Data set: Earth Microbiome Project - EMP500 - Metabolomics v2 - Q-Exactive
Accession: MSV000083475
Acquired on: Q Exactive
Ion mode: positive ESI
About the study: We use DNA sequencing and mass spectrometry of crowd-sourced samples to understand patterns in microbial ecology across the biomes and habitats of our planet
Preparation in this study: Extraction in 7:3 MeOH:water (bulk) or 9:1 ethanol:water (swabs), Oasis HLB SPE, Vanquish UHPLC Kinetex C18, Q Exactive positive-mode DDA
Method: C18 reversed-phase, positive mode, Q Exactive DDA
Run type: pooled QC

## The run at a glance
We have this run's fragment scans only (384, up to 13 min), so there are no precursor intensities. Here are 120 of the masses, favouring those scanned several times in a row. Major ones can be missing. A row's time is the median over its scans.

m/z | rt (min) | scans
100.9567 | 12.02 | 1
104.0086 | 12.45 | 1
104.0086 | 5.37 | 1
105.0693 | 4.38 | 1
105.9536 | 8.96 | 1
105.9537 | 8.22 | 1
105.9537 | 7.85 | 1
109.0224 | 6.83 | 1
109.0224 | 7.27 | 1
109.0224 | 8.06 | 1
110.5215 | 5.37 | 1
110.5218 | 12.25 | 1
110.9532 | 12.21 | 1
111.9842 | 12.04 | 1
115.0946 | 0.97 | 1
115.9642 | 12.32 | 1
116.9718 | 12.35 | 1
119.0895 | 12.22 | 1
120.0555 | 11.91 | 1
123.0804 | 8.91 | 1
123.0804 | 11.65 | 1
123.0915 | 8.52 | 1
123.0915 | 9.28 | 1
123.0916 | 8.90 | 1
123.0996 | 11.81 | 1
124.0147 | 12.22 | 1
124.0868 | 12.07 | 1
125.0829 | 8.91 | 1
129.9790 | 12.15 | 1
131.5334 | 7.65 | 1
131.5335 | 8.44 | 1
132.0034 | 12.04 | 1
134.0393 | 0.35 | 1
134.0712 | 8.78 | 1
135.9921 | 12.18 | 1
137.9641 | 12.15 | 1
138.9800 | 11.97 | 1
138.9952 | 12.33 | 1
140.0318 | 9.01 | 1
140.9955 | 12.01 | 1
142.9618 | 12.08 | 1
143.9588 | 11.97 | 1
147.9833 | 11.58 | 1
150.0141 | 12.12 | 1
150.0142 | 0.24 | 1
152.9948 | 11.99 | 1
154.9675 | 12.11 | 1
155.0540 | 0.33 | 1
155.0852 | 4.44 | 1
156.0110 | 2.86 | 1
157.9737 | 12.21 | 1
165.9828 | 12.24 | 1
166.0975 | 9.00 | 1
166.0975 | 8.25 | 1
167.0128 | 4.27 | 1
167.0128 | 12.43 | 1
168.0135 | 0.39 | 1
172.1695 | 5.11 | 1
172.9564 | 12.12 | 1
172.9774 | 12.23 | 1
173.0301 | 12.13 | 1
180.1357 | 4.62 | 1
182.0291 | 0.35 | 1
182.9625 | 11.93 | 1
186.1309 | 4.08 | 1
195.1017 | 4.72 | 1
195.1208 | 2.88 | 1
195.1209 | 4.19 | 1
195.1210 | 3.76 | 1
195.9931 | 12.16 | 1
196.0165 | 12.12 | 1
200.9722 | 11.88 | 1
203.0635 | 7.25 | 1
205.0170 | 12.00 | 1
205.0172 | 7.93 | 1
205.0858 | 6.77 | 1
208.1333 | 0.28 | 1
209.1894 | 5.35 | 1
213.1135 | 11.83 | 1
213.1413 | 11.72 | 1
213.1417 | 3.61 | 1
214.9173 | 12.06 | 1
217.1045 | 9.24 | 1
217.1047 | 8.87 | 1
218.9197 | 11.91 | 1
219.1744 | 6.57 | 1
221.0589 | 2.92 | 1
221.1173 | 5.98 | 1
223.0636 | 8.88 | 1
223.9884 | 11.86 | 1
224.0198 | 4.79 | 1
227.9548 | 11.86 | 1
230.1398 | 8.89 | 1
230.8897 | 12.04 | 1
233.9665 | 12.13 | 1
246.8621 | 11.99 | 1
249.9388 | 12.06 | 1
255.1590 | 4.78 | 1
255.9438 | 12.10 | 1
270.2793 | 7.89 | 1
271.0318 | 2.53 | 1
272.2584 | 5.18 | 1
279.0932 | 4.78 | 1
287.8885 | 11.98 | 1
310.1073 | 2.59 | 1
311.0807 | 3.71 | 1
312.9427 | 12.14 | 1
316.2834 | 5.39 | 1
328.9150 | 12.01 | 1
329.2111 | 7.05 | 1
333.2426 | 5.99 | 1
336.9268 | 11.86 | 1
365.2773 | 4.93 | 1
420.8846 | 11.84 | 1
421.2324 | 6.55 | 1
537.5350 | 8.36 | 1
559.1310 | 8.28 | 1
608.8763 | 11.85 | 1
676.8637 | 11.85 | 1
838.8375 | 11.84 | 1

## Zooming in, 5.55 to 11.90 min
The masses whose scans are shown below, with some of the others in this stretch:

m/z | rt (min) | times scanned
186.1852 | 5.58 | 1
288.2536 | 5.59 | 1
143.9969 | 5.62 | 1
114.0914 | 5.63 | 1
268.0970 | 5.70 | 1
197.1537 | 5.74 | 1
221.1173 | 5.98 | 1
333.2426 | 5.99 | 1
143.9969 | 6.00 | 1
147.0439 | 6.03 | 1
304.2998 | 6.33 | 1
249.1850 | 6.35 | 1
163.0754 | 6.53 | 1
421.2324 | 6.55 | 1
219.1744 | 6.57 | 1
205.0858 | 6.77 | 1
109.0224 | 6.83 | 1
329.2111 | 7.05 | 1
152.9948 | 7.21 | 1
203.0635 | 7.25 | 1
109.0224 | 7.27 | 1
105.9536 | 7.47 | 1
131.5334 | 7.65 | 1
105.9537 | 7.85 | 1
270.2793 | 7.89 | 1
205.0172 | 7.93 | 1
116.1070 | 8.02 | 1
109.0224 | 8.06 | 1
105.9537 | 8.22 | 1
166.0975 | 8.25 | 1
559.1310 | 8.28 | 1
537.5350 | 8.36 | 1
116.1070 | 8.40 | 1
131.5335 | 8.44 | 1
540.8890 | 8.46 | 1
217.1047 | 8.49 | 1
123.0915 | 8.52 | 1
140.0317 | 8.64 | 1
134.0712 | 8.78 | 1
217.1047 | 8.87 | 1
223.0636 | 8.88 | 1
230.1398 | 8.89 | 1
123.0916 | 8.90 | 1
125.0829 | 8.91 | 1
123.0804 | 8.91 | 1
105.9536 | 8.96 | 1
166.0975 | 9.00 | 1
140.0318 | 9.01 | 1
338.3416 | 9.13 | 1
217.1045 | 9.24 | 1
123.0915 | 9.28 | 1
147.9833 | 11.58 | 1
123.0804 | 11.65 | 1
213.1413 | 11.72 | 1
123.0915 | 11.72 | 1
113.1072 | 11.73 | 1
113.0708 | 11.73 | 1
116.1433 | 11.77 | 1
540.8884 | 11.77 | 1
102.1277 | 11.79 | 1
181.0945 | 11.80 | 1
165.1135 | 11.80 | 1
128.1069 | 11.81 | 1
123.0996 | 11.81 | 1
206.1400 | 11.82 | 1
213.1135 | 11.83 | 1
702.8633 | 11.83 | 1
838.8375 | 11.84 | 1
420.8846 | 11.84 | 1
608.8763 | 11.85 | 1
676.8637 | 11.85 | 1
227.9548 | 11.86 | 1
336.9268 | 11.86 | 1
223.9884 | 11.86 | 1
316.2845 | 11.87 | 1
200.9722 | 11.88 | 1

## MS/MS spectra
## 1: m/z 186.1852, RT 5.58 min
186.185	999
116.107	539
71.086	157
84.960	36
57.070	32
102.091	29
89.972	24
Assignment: C11H24NO+; most likely C11H23NO as [M+H]+. No structure assigned. Estimated probability 0.96.
Peak assignments: 57.070 C4H9+ | 71.086 C5H11+ | 102.091 C5H12NO+ (C6H12 lost) | 116.107 C6H14NO+ (C5H10 lost) | 186.185 C11H24NO+ (precursor)
Chance of each structure for C11H23NO [M+H]+: CCC(C)CNC(=O)C(C)C(C)C (in silico) (12%) | N-[(2S)-2-methylbutyl]hexanamide, CCCCCC(=O)NCC(C)CC (8%) | 3-methyl-N-(2-methylbutyl)pentanamide, CCC(C)CNC(=O)CC(C)CC (8%) | N-pentylhexanamide, CCCCCNC(=O)CCCCC (7%) | none of these (65%)

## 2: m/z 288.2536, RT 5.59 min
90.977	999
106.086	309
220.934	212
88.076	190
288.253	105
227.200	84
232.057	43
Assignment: [M+H]+ of C16H33NO3: Lauryl diethanolamide, CCCCCCCCCCCC(=O)N(CCO)CCO, or an isomer much like it. Much of the strong signal is not assigned to this ion.

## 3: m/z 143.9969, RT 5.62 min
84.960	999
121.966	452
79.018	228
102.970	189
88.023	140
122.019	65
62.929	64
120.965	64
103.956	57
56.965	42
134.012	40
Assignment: Reads as inorganic or metal-containing ion. Estimated probability 0.80.

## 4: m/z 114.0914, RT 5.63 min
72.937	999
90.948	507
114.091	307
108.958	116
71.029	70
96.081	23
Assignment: Ion formula probably C6H12NO+. Much of the strong signal is not assigned to this ion.

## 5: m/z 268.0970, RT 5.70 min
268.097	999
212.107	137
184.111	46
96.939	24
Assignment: The ion is C16H14NO3+. Estimated probability 0.92.
Peak assignments: 184.111 C13H14N+ (C3O3 lost) | 212.107 C14H14NO+ (C2O2 lost) | 268.097 C16H14NO3+ (precursor)

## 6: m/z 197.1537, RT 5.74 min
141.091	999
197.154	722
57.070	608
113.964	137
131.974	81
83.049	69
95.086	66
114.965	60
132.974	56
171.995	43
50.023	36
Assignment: C12H21O2+; most likely C12H20O2 as [M+H]+. No structure assigned. Estimated probability 0.96.
Peak assignments: 57.070 C4H9+ | 83.049 C5H7O+ | 95.086 C7H11+ | 141.091 C8H13O2+ (C4H8 lost) | 197.154 C12H21O2+ (precursor)
Chance of each structure for C12H20O2 [M+H]+: 2-tert-butyl-5,5-dimethylcyclohexane-1,3-dione, CC1(C)CC(=O)C(C(C)(C)C)C(=O)C1 (44%) | 5,5-dimethyl-3-(2-methylpropoxy)cyclohex-2-en-1-one, CC(C)COC1=CC(=O)CC(C)(C)C1 (6%) | none of these (50%)

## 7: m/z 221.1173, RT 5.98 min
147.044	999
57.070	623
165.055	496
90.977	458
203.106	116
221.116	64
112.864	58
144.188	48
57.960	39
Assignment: C13H17O3+; most likely C13H16O3 as [M+H]+. No structure assigned. Estimated probability 0.98. Class: Cinnamic acids and derivatives.
Peak assignments: 57.070 C4H9+ | 147.044 C9H7O2+ (C4H10O lost) | 165.055 C9H9O3+ (C4H8 lost) | 221.116 C13H17O3+ (precursor)
Chance of each structure for C13H16O3 [M+H]+: 3-(3-tert-butyl-4-hydroxyphenyl)prop-2-enoic acid, CC(C)(C)c1cc(C=CC(=O)O)ccc1O (47%) | 3-(4-butoxyphenyl)prop-2-enoic acid, CCCCOc1ccc(C=CC(=O)O)cc1 (6%) | 3-(5-tert-butyl-2-hydroxyphenyl)prop-2-enoic acid, CC(C)(C)c1ccc(O)c(C=CC(=O)O)c1 (5%) | 3-[4-(2-methylpropoxy)phenyl]prop-2-enoic acid, CC(C)COc1ccc(C=CC(=O)O)cc1 (4%) | none of these (38%)

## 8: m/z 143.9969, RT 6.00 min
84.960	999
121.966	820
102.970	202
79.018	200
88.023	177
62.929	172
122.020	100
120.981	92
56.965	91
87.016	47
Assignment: Reads as inorganic or metal-containing ion. Estimated probability 0.80.

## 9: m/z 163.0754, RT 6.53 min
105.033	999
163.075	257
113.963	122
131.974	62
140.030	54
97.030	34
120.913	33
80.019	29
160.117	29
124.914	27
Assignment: The ion is C10H11O2+. Estimated probability 0.94.
Peak assignments: 105.033 C7H5O+ (C3H6O lost) | 163.075 C10H11O2+ (precursor)

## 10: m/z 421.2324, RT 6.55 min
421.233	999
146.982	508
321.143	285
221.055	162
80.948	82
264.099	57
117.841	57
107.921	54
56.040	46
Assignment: C18H39NaO7P+; most likely C18H39O7P as [M+Na]+. No structure assigned. Estimated probability 0.96. Class: Organic phosphoric acids and derivatives.
Peak assignments: 146.982 C2H5NaO4P+ | 221.055 C6H15NaO5P+ | 321.143 C12H27NaO6P+ | 421.233 C18H39NaO7P+ (precursor)
Chance of each structure for C18H39O7P [M+Na]+: Tri(butoxyethyl)phosphate, CCCCOCCOP(=O)(OCCOCCCC)OCCOCCCC (17%) | none of these (83%)

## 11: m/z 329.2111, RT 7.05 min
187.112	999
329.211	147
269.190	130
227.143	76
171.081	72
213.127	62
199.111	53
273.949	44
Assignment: The ion is C21H29O3+. Estimated probability 1.00.
Peak assignments: 171.081 C12H11O+ | 187.112 C13H15O+ | 199.111 C14H15O+ | 213.127 C15H17O+ | 227.143 C16H19O+ | 269.190 C19H25O+ (C2H4O2 lost) | 329.211 C21H29O3+ (precursor)

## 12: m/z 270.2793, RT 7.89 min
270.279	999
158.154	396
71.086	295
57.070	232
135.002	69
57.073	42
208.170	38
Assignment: C17H36NO+; most likely C17H35NO as [M+H]+. No structure assigned. Estimated probability 0.96.
Peak assignments: 57.070 C4H9+ | 71.086 C5H11+ | 158.154 C9H20NO+ | 270.279 C17H36NO+ (precursor)
Chance of each structure for C17H35NO [M+H]+: N,N-bis(2-ethylhexyl)formamide, CCCCC(CC)CN(C=O)CC(CC)CCCC (24%) | N-octylnonanamide, CCCCCCCCNC(=O)CCCCCCCC (6%) | N,N-dioctylformamide, CCCCCCCCN(C=O)CCCCCCCC (4%) | none of these (66%)

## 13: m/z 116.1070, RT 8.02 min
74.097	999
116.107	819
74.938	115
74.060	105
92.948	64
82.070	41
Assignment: The ion is C6H14NO+. Estimated probability 1.00.
Peak assignments: 74.060 C3H8NO+ (C3H6 lost) | 74.097 C4H12N+ (C2H2O lost) | 116.107 C6H14NO+ (precursor)

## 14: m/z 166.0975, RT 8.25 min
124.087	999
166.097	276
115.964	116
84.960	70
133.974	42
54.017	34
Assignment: C8H12N3O+; most likely C8H11N3O as [M+H]+. No structure assigned. Estimated probability 0.93.
Peak assignments: 124.087 C6H10N3+ (C2H2O lost) | 166.097 C8H12N3O+ (precursor)

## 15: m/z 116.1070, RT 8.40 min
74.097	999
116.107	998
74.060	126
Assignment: The ion is C6H14NO+. Estimated probability 1.00.
Peak assignments: 74.060 C3H8NO+ (C3H6 lost) | 74.097 C4H12N+ (C2H2O lost) | 116.107 C6H14NO+ (precursor)

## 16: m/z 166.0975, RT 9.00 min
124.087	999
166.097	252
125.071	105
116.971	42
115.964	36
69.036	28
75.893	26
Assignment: C8H12N3O+; most likely C8H11N3O as [M+H]+. No structure assigned. Estimated probability 0.98. Class: Organonitrogen compounds.
Peak assignments: 124.087 C6H10N3+ (C2H2O lost) | 125.071 C6H9N2O+ (C2H3N lost) | 166.097 C8H12N3O+ (precursor)
Chance of each structure for C8H11N3O [M+H]+: N-(4,6-dimethylpyrimidin-2-yl)acetamide, CC(=O)Nc1nc(C)cc(C)n1 (5%) | N-(2,5-dimethylpyrimidin-4-yl)acetamide, CC(=O)Nc1nc(C)ncc1C (in silico) (5%) | none of these (90%)

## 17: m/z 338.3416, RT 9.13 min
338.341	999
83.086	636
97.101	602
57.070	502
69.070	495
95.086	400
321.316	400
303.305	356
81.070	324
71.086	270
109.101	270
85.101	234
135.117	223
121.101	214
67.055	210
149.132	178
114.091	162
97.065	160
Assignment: C22H43NO, seen as [M+H]+: FA 22:1 amide. Belongs to fatty acid amide.
Peak assignments: 57.070 C4H9+ | 67.055 C5H7+ | 69.070 C5H9+ | 71.086 C5H11+ | 81.070 C6H9+ | 83.086 C6H11+ | 85.101 C6H13+ | 95.086 C7H11+ | 97.065 C6H9O+ | 97.101 C7H13+ | 109.101 C8H13+ | 114.091 C6H12NO+ | 121.101 C9H13+ | 135.117 C10H15+ | 149.132 C11H17+ | 303.305 C22H39+ (H2O + NH3 lost) | 321.316 C22H41O+ (NH3 lost) | 338.341 C22H44NO+ (precursor)

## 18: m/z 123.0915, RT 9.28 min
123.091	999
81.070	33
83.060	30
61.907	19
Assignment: C7H11N2+; most likely C7H10N2 as [M+H]+. No structure assigned. Estimated probability 0.92.
Peak assignments: 81.070 C6H9+ (CH2N2 lost) | 83.060 C4H7N2+ (C3H4 lost) | 123.091 C7H11N2+ (precursor)
Chance of each structure for C7H10N2 [M+H]+: 4-methyl-1-prop-1-en-2-ylpyrazole, C=C(C)n1cc(C)cn1 (7%) | 5-methyl-1-[(Z)-prop-1-enyl]imidazole, CC=Cn1cncc1C (3%) | none of these (90%)

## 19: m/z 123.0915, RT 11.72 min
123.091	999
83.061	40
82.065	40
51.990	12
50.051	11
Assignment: The ion is C7H11N2+. Estimated probability 0.99.
Peak assignments: 82.065 C5H8N+ (C2H3N lost) | 83.061 C4H7N2+ (C3H4 lost) | 123.091 C7H11N2+ (precursor)

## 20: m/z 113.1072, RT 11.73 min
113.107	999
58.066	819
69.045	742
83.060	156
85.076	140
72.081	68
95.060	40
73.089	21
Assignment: C6H13N2+; most likely C6H12N2 as [M+H]+. No structure assigned. Estimated probability 0.81. Class: Organonitrogen compounds.
Peak assignments: 58.066 C3H8N+ (C3H5N lost) | 69.045 C3H5N2+ (C3H8 lost) | 72.081 C4H10N+ (C2H3N lost) | 83.060 C4H7N2+ (C2H6 lost) | 85.076 C4H9N2+ (C2H4 lost) | 113.107 C6H13N2+ (precursor)
Chance of each structure for C6H13N2 [M]+: cyanomethyl-ethyl-dimethylazanium, CC[N+](C)(C)CC#N (15%) | none of these (85%)

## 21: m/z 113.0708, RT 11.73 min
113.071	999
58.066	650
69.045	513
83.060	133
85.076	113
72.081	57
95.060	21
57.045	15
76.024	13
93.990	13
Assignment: The ion is C5H9N2O+. Estimated probability 1.00.
Peak assignments: 58.066 C3H8N+ (C2HNO lost) | 69.045 C3H5N2+ (C2H4O lost) | 83.060 C4H7N2+ (CH2O lost) | 85.076 C4H9N2+ (CO lost) | 113.071 C5H9N2O+ (precursor)

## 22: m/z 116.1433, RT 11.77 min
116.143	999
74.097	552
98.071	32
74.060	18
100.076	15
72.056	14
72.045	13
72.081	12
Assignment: C7H18N+; most likely C7H17N as [M+H]+. No structure assigned. Estimated probability 0.96. Class: Organonitrogen compounds.
Peak assignments: 74.097 C4H12N+ (C3H6 lost) | 116.143 C7H18N+ (precursor)

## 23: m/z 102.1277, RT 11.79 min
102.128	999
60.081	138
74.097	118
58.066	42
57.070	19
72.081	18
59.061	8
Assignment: The ion is C6H16N+. Estimated probability 1.00. Class: Organonitrogen compounds.
Peak assignments: 57.070 C4H9+ (C2H7N lost) | 58.066 C3H8N+ (C3H8 lost) | 60.081 C3H10N+ (C3H6 lost) | 72.081 C4H10N+ (C2H6 lost) | 74.097 C4H12N+ (C2H4 lost) | 102.128 C6H16N+ (precursor)

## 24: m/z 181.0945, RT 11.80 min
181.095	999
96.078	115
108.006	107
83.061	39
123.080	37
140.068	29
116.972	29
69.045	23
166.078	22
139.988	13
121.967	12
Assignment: C7H14N2NaO2+; most likely C7H14N2O2 as [M+Na]+. No structure assigned. Estimated probability 0.92.
Peak assignments: 69.045 C3H5N2+ | 83.061 C4H7N2+ (C3H7NaO2 lost) | 96.078 C4H11NNa+ (C3H3NO2 lost) | 108.006 C3H3NNaO2+ (C4H11N lost) | 140.068 C5H11NNaO2+ (C2H3N lost) | 181.095 C7H14N2NaO2+ (precursor)
Chance of each structure for C7H14N2O2 [M+Na]+: N-(diethylcarbamoyl)acetamide, CCN(CC)C(=O)NC(C)=O (27%) | none of these (73%)

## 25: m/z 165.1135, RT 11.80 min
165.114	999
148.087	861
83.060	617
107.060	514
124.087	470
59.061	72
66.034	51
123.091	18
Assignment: The ion is C8H13N4+. Estimated probability 1.00.
Peak assignments: 59.061 C2H7N2+ | 66.034 C4H4N+ (C4H9N3 lost) | 83.060 C4H7N2+ (C4H6N2 lost) | 107.060 C6H7N2+ (C2H6N2 lost) | 124.087 C6H10N3+ (C2H3N lost) | 148.087 C8H10N3+ (NH3 lost) | 165.114 C8H13N4+ (precursor)

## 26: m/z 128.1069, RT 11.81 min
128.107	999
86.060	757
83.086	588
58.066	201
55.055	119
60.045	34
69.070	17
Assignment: C7H14NO+; most likely C7H13NO as [M+H]+. No structure assigned. Estimated probability 0.92.
Peak assignments: 55.055 C4H7+ (C3H7NO lost) | 58.066 C3H8N+ (C4H6O lost) | 60.045 C2H6NO+ (C5H8 lost) | 83.086 C6H11+ (CH3NO lost) | 86.060 C4H8NO+ (C3H6 lost) | 128.107 C7H14NO+ (precursor)

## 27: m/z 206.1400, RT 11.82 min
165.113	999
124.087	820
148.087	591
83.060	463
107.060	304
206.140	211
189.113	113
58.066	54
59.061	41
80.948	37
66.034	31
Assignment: The ion is C10H16N5+. Estimated probability 1.00.
Peak assignments: 58.066 C3H8N+ | 59.061 C2H7N2+ | 83.060 C4H7N2+ | 107.060 C6H7N2+ (C4H9N3 lost) | 124.087 C6H10N3+ (C4H6N2 lost) | 148.087 C8H10N3+ (C2H6N2 lost) | 165.113 C8H13N4+ (C2H3N lost) | 189.113 C10H13N4+ (NH3 lost) | 206.140 C10H16N5+ (precursor)

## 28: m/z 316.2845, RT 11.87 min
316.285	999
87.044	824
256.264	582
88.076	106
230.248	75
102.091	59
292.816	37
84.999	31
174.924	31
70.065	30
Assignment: C18H38NO3+; most likely C18H37NO3 as [M+H]+. No structure assigned. Estimated probability 0.81.
Peak assignments: 87.044 C4H7O2+ | 88.076 C4H10NO+ | 102.091 C5H12NO+ | 230.248 C14H32NO+ (C4H6O2 lost) | 256.264 C16H34NO+ (C2H4O2 lost) | 316.285 C18H38NO3+ (precursor)
Chance of each structure for C18H37NO3 [M+H]+: 2-[dodecyl(2-hydroxyethyl)amino]ethyl acetate, CCCCCCCCCCCCN(CCO)CCOC(C)=O (57%) | none of these (43%)

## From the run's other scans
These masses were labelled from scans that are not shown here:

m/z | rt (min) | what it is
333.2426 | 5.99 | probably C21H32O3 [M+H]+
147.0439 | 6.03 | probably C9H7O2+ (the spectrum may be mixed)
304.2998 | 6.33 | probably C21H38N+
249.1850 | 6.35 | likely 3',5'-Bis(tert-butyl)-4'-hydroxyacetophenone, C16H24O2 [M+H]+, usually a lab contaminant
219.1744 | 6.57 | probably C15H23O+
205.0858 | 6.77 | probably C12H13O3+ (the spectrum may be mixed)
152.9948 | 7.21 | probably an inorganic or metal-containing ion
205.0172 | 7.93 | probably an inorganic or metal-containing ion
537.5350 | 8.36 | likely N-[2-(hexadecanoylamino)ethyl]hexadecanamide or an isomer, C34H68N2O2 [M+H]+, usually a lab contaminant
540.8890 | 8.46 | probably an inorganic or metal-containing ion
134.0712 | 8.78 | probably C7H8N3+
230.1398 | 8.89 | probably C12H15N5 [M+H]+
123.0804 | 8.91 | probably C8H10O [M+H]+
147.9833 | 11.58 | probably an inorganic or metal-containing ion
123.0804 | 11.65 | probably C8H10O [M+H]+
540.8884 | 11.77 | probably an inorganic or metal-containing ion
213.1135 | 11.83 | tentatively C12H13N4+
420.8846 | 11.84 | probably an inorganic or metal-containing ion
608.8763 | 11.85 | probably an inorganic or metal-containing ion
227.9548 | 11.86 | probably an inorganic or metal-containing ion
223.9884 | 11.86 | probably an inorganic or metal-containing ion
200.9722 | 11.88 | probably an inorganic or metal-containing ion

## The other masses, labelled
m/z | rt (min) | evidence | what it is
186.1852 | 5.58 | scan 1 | probably C11H23NO [M+H]+
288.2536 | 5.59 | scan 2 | likely Lauryl diethanolamide or an isomer, C16H33NO3 [M+H]+ (the spectrum may be mixed), usually a lab contaminant
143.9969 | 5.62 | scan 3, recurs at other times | probably an inorganic or metal-containing ion (perhaps background, or a peak's tail)
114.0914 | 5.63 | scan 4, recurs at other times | tentatively C6H12NO+ (the spectrum may be mixed) (perhaps background, or a peak's tail)
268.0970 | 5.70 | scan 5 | C16H14NO3+
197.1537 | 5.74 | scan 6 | probably C12H20O2 [M+H]+
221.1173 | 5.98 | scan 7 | probably C13H16O3 [M+H]+
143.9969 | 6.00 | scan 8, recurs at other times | probably an inorganic or metal-containing ion (perhaps background, or a peak's tail)
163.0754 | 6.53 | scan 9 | C10H11O2+
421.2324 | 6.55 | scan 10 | probably C18H39O7P [M+Na]+
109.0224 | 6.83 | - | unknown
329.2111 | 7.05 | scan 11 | C21H29O3+
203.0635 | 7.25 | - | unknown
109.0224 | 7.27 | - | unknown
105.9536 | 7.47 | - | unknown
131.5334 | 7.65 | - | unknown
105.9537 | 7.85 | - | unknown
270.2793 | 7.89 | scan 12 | probably C17H35NO [M+H]+
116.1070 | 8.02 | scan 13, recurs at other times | C6H14NO+ (perhaps background, or a peak's tail)
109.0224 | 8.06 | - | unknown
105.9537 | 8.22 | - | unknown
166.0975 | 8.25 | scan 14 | probably C8H11N3O [M+H]+
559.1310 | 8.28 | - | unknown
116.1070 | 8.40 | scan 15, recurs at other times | C6H14NO+ (perhaps background, or a peak's tail)
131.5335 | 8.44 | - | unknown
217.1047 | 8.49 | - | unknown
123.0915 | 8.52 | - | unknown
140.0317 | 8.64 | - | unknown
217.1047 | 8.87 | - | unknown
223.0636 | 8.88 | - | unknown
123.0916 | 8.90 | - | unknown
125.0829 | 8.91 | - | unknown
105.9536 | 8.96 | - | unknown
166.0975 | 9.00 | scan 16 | probably C8H11N3O [M+H]+
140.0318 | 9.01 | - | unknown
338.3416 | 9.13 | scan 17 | putatively FA 22:1 amide, C22H43NO [M+H]+, usually a lab contaminant
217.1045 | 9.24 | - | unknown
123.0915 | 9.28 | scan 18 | probably C7H10N2 [M+H]+
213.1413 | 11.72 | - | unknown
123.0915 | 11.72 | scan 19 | C7H11N2+
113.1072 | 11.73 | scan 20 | probably C6H12N2 [M+H]+
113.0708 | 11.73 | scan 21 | C5H9N2O+
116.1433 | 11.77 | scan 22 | probably C7H17N [M+H]+
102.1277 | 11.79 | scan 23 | C6H16N+
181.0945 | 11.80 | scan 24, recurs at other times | probably C7H14N2O2 [M+Na]+ (perhaps background, or a peak's tail)
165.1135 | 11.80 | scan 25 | C8H13N4+
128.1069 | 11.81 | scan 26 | probably C7H13NO [M+H]+
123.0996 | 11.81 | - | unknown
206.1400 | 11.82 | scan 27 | C10H16N5+
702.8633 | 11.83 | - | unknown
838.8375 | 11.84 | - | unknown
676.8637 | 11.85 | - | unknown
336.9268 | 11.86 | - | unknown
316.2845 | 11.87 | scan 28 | probably C18H37NO3 [M+H]+